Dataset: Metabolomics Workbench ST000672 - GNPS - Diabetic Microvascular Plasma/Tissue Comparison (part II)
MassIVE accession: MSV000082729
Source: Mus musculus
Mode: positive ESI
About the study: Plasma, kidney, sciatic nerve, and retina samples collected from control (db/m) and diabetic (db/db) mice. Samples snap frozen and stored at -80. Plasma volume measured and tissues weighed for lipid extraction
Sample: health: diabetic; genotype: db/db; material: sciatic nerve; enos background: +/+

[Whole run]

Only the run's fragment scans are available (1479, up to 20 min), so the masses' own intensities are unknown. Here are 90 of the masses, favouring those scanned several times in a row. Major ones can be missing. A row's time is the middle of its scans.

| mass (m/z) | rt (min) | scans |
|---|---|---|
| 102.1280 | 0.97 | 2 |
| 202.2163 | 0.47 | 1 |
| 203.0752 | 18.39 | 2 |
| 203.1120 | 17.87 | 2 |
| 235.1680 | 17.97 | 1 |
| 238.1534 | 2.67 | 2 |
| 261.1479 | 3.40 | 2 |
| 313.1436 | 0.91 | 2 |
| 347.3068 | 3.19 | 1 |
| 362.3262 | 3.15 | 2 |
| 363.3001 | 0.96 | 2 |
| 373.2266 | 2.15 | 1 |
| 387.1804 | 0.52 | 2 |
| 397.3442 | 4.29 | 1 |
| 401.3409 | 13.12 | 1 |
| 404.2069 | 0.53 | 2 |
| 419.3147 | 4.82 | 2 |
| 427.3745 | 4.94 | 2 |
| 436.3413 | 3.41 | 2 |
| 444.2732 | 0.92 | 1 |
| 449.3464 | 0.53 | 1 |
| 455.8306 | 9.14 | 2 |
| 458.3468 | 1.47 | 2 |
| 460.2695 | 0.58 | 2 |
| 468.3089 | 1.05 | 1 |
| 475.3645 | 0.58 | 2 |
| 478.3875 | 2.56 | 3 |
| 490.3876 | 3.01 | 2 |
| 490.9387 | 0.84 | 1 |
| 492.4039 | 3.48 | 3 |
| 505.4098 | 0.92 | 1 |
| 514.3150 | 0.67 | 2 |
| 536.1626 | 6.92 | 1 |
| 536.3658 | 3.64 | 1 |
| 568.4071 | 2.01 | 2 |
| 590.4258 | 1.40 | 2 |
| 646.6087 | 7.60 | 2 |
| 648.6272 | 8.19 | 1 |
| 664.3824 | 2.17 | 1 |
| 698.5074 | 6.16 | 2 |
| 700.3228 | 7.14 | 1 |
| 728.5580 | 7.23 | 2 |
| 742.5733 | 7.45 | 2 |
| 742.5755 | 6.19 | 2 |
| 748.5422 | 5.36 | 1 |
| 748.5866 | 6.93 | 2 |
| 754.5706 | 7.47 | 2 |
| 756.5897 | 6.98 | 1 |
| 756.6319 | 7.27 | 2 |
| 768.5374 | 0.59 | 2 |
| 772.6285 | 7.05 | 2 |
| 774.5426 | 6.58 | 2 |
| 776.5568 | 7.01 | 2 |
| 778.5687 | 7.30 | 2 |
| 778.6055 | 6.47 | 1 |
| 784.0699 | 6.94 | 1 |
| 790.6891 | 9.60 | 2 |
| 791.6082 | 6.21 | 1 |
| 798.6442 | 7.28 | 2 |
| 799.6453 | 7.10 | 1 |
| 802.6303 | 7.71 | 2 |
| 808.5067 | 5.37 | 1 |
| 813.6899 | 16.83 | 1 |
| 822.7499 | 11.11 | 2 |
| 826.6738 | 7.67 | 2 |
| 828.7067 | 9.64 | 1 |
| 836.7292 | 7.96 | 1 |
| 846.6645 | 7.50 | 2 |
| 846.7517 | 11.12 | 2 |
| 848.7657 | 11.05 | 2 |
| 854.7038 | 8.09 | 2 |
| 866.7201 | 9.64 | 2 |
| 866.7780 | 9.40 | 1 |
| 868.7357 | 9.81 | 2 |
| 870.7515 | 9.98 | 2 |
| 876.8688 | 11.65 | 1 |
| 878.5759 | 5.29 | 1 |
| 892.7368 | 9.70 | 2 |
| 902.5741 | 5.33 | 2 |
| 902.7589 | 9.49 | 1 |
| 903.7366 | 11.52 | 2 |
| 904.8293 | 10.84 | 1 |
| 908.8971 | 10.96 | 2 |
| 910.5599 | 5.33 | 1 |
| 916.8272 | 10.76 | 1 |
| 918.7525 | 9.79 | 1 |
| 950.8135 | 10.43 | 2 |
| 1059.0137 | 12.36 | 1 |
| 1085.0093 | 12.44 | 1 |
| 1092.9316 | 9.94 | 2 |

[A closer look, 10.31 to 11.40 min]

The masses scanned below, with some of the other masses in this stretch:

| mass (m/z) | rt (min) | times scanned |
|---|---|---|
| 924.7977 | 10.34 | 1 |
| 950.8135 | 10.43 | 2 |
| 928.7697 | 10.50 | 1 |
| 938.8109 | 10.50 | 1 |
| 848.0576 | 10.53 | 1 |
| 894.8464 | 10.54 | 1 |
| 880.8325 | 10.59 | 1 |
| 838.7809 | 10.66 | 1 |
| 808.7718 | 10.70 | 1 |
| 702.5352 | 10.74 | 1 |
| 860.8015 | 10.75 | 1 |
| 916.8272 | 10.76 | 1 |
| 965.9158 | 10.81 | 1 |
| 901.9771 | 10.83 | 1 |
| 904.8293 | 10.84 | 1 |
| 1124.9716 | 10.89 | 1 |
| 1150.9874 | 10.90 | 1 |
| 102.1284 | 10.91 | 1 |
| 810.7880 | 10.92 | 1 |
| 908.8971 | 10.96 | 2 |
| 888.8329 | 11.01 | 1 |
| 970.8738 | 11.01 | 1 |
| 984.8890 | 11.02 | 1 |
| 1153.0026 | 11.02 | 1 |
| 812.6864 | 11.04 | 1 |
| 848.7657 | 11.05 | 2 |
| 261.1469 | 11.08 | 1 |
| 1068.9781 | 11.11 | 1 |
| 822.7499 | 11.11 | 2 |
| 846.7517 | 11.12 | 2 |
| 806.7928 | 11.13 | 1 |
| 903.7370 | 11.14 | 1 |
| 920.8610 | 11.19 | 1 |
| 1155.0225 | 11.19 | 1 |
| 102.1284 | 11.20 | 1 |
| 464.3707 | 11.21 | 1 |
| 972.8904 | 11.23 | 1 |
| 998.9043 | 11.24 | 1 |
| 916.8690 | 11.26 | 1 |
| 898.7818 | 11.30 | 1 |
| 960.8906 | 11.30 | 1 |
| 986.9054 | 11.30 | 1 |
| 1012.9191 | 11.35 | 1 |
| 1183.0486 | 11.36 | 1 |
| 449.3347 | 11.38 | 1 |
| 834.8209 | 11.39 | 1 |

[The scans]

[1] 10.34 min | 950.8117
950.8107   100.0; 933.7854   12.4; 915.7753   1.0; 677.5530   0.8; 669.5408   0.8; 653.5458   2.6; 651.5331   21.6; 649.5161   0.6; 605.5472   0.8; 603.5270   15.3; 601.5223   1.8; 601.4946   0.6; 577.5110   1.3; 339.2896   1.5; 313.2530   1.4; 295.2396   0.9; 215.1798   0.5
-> Precursor ion composition C61H108NO6+; no structure assigned.
Peak formulas, by exact mass: 950.8107 precursor; 933.7854 C61H105O6+ (NH3 lost); 915.7753 C61H103O5+ (H2O + NH3 lost); 651.5331 C43H71O4+; 603.5270 C38H69NO4+•; 601.5223 C39H69O4+; 339.2896 C21H39O3+; 313.2530 C22H33O+

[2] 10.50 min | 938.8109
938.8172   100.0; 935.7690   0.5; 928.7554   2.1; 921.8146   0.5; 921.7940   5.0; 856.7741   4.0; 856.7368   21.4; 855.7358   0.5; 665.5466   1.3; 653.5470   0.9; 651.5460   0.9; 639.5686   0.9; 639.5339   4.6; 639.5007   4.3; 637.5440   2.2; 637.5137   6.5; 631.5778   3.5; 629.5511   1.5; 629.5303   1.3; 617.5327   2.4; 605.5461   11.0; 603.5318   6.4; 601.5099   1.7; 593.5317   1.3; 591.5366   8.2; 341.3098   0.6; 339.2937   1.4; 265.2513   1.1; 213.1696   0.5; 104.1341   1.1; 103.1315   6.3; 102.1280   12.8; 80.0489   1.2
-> Ion formula C60H108NO6+; adduct and structure open. Likely class: Glycerolipids.
Peak formulas, by exact mass: 938.8172 precursor; 921.7940 C60H105O6+ (NH3 lost); 856.7741 C55H102NO5+ (C5H6O lost); 856.7368 C54H98NO6+ (C6H10 lost); 665.5466 C44H73O4+; 653.5470 C43H73O4+; 639.5686 C43H75O3+; 639.5339 C42H71O4+; 639.5007 C41H67O5+; 631.5778 C45H75O+; 629.5511 C41H73O4+; 603.5318 C39H71O4+; 593.5317 C41H69O2+; 591.5366 C38H71O4+; 265.2513 C18H33O+

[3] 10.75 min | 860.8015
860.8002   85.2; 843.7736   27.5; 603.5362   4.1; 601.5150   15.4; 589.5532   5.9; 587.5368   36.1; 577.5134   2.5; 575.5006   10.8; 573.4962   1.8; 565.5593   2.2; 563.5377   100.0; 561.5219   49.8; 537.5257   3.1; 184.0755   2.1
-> Formula only (level 4): ion C55H106NO5+; adduct uncertain.
Peak formulas, by exact mass: 860.8002 precursor; 603.5362 C39H71O4+; 589.5532 C39H73O3+; 587.5368 C39H71O3+; 575.5006 C37H67O4+; 563.5377 C37H71O3+; 561.5219 C37H69O3+

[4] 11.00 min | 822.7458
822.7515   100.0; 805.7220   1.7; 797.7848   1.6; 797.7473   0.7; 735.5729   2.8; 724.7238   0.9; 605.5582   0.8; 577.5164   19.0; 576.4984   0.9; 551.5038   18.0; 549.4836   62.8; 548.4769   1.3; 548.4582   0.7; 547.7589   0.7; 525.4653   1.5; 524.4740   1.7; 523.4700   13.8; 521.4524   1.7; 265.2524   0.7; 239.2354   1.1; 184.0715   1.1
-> Tentative composition C51H98NO6+. The selected precursor is its M+2 isotope peak.

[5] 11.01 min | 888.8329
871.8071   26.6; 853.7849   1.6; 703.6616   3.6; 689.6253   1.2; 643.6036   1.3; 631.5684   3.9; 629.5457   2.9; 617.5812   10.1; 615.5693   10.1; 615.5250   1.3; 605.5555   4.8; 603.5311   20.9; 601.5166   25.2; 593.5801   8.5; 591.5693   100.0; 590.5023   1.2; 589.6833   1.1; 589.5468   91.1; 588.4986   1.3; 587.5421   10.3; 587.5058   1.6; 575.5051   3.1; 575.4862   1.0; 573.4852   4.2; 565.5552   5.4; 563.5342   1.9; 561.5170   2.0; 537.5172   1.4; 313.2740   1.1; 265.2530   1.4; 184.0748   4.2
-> Ion formula C57H110NO5+; adduct and structure open. Likely class: Glycerolipids.
Peak formulas, by exact mass: 871.8071 C57H107O5+ (NH3 lost); 615.5693 C41H75O3+; 605.5555 C39H73O4+; 591.5693 C39H75O3+; 589.5468 C38H71NO3+•; 587.5421 C39H71O3+; 565.5552 C37H73O3+; 184.0748 C12H10NO+

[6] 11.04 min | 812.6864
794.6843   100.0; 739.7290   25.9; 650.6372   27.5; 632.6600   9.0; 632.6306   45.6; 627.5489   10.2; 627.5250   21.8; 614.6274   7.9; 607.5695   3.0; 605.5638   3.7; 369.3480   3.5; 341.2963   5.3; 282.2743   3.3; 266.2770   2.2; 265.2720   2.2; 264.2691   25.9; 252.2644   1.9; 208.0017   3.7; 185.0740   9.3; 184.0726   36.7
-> Mass differences fit C6H10O5 to 650.6372, C6H12O6 to 632.6306.

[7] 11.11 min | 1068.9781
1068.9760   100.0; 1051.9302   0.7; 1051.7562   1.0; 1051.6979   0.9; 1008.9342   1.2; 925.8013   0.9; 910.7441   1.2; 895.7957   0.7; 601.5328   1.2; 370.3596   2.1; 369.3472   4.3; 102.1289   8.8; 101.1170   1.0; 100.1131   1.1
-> By mass alone: 102.1289 C6H16N+, 100.1131 C6H14N+.

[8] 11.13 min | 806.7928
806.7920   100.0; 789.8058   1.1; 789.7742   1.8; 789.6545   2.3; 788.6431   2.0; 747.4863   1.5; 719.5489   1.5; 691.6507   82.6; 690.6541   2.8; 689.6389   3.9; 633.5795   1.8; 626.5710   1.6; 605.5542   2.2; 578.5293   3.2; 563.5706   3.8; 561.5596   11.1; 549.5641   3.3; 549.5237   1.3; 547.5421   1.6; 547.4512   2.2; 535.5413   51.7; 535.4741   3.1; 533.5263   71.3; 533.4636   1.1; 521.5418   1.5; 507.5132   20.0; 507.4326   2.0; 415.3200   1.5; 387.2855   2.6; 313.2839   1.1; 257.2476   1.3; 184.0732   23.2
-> Tentative composition C52H104NO4+.

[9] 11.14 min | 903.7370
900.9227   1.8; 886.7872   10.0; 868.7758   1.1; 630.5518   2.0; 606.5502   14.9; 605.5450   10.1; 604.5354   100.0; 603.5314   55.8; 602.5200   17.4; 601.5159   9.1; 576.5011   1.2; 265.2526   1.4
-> Ion formula C57H100NaO6+; adduct and structure open. This ion alone may not settle the call.

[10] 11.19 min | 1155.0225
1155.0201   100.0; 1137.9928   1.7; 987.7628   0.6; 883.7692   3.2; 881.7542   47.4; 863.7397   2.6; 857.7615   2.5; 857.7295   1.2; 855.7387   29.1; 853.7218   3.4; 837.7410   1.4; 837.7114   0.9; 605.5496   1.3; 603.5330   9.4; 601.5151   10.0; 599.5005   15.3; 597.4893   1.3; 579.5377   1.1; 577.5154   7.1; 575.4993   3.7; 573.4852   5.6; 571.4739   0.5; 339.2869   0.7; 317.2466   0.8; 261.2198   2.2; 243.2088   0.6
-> Ion formula C73H136NO8+; adduct and structure open. Likely class: Glycerolipids.
Peak formulas, by exact mass: 1155.0201 precursor; 881.7542 C56H99NO6+•; 863.7397 C53H99O8+; 857.7615 C55H101O6+; 855.7387 C55H99O6+

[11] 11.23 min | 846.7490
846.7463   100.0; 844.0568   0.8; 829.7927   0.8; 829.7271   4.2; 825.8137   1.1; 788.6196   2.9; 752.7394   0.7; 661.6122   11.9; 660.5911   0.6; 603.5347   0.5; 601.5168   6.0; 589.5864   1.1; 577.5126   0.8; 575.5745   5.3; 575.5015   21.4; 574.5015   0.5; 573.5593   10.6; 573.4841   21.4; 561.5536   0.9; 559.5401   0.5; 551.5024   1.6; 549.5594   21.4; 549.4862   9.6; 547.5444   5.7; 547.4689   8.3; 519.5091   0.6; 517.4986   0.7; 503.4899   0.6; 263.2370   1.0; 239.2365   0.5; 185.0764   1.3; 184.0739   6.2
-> Level 3: TG 50:3 | C53H96O6 | [M+NH4]+.
Peak formulas, by exact mass: 846.7463 precursor; 829.7271 C53H97O6+ (NH3 lost); 661.6122 C43H81O4+ (C10H19NO2 lost); 601.5168 C39H69O4+; 575.5745 C39H75O2+; 575.5015 C37H67O4+; 573.5593 C39H73O2+; 551.5024 C35H67O4+; 549.5594 C37H73O2+; 549.4862 C35H65O4+; 547.5444 C37H71O2+; 263.2370 C18H31O+

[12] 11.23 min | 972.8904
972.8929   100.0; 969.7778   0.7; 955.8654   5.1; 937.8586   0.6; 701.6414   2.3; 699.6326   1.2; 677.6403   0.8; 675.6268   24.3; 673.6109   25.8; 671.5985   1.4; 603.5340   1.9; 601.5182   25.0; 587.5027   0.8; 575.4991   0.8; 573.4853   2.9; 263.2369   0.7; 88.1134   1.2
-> [M+NH4]+ of TG 59:3, C62H114O6 (rule-based lipid annotation).
Peak formulas, by exact mass: 972.8929 precursor; 955.8654 C62H115O6+ (NH3 lost); 701.6414 C46H85O4+; 699.6326 C46H83O4+; 675.6268 C44H83O4+; 673.6109 C44H81O4+; 671.5985 C44H79O4+; 603.5340 C39H71O4+; 601.5182 C39H69O4+; 573.4853 C37H65O4+

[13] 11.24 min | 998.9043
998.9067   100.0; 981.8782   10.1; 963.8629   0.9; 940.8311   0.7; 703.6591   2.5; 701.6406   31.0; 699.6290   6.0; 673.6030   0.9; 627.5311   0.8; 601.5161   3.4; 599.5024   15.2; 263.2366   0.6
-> Ion formula C64H120NO6+; adduct and structure open. Likely class: Glycerolipids.
Peak formulas, by exact mass: 998.9067 precursor; 703.6591 C46H87O4+; 701.6406 C46H85O4+; 699.6290 C46H83O4+; 601.5161 C39H69O4+; 599.5024 C39H67O4+

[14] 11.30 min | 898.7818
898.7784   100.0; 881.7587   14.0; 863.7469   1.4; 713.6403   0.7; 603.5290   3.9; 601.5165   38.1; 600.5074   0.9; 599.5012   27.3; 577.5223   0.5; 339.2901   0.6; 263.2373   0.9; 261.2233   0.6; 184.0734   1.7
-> Lipid: TG 54:5 (C57H100O6, [M+NH4]+). Only the total of carbons and double bonds is known.
Peak formulas, by exact mass: 898.7784 precursor; 881.7587 C57H101O6+ (NH3 lost); 601.5165 C39H69O4+; 599.5012 C39H67O4+

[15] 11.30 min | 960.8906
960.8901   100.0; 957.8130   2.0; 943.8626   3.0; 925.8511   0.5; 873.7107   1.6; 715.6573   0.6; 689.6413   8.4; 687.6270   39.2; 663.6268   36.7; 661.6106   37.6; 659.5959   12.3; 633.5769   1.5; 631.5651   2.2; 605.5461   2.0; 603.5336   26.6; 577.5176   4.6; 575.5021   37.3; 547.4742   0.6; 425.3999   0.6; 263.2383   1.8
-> triacylglycerol; TG 58:2; C61H114O6; [M+NH4]+. Only the total of carbons and double bonds is known.
Peak formulas, by exact mass: 960.8901 precursor; 689.6413 C45H85O4+; 687.6270 C45H83O4+; 663.6268 C43H83O4+; 661.6106 C43H81O4+; 659.5959 C43H79O4+; 631.5651 C41H75O4+; 603.5336 C39H71O4+; 577.5176 C37H69O4+; 575.5021 C37H67O4+; 263.2383 C18H31O+

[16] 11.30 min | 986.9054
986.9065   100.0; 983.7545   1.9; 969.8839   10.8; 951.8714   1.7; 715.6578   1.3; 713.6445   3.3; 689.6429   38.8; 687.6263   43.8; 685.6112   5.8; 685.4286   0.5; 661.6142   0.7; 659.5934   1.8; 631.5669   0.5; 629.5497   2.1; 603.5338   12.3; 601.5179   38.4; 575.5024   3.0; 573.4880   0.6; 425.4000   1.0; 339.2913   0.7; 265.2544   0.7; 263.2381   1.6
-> Level 3: TG 60:3 | C63H116O6 | [M+NH4]+. Only the total of carbons and double bonds is known.
Peak formulas, by exact mass: 986.9065 precursor; 969.8839 C63H117O6+ (NH3 lost); 713.6445 C47H85O4+; 689.6429 C45H85O4+; 687.6263 C45H83O4+; 685.6112 C45H81O4+; 629.5497 C41H73O4+; 603.5338 C39H71O4+; 601.5179 C39H69O4+; 575.5024 C37H67O4+

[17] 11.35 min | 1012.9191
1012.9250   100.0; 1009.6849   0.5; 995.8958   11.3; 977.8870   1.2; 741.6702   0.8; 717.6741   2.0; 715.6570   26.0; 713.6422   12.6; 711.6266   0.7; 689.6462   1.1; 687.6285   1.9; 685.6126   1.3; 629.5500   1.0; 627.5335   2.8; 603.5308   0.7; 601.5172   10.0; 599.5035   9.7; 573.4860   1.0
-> Lipid: TG 62:4 (C65H118O6, [M+NH4]+). Only the total of carbons and double bonds is known.
Peak formulas, by exact mass: 1012.9250 precursor; 995.8958 C65H119O6+ (NH3 lost); 977.8870 C65H117O5+ (H2O + NH3 lost); 717.6741 C47H89O4+; 715.6570 C47H87O4+; 713.6422 C47H85O4+; 689.6462 C45H85O4+; 687.6285 C45H83O4+; 685.6126 C45H81O4+; 627.5335 C41H71O4+; 601.5172 C39H69O4+; 599.5035 C39H67O4+

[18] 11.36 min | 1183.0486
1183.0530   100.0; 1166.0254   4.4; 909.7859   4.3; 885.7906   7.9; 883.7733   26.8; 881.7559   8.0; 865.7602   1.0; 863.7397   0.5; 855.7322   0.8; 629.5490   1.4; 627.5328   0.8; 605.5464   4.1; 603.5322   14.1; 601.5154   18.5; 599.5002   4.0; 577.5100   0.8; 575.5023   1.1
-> Ion C75H140NO8+, likely [M+NH4]+ of C75H136O8; structure open. Likely class: Glycerolipids.
Peak formulas, by exact mass: 1183.0530 precursor; 1166.0254 C75H137O8+ (NH3 lost); 909.7859 C59H105O6+; 885.7906 C57H105O6+; 883.7733 C57H103O6+; 881.7559 C57H101O6+

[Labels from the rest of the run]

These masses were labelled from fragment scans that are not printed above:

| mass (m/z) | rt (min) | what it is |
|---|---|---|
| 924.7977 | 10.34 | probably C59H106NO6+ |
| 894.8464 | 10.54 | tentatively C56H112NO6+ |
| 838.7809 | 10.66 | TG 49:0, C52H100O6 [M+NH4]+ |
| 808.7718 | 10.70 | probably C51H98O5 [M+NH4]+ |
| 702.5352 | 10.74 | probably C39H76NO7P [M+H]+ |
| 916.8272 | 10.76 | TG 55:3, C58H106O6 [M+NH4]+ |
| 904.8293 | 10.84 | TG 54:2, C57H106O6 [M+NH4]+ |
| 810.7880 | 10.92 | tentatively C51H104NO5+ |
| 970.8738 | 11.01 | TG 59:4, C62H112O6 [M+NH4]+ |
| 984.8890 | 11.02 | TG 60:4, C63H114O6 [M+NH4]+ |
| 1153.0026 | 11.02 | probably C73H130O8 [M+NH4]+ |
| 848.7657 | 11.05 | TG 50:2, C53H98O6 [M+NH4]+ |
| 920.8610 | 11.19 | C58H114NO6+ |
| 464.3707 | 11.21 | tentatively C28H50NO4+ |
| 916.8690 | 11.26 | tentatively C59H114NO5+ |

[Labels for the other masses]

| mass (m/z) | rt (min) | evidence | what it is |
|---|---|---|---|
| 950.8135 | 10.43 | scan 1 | C61H108NO6+ |
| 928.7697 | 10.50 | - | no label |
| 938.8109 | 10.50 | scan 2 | C60H108NO6+ |
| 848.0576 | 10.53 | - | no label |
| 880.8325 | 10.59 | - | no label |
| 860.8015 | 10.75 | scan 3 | C55H106NO5+ |
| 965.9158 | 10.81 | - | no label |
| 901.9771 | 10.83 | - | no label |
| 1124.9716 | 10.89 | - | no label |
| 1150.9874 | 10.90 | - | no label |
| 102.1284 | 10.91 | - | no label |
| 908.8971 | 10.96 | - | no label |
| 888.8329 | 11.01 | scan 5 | C57H110NO5+ |
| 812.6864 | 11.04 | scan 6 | no label |
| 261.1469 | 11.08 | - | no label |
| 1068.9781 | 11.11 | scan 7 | no label |
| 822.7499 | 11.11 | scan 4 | perhaps an isotope peak of C51H98NO6+ |
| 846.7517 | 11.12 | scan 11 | TG 50:3, C53H96O6 [M+NH4]+ |
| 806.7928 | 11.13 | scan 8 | tentatively C52H104NO4+ |
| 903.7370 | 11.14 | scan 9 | probably C57H100NaO6+ |
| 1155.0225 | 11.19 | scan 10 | C73H136NO8+ |
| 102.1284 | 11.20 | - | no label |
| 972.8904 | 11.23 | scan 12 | TG 59:3, C62H114O6 [M+NH4]+ |
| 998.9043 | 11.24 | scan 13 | C64H120NO6+ |
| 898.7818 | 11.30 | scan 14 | TG 54:5, C57H100O6 [M+NH4]+ |
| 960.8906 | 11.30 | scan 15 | TG 58:2, C61H114O6 [M+NH4]+ |
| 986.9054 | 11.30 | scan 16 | TG 60:3, C63H116O6 [M+NH4]+ |
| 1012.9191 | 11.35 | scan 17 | TG 62:4, C65H118O6 [M+NH4]+ |
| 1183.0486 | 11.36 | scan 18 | probably C75H136O8 [M+NH4]+ |
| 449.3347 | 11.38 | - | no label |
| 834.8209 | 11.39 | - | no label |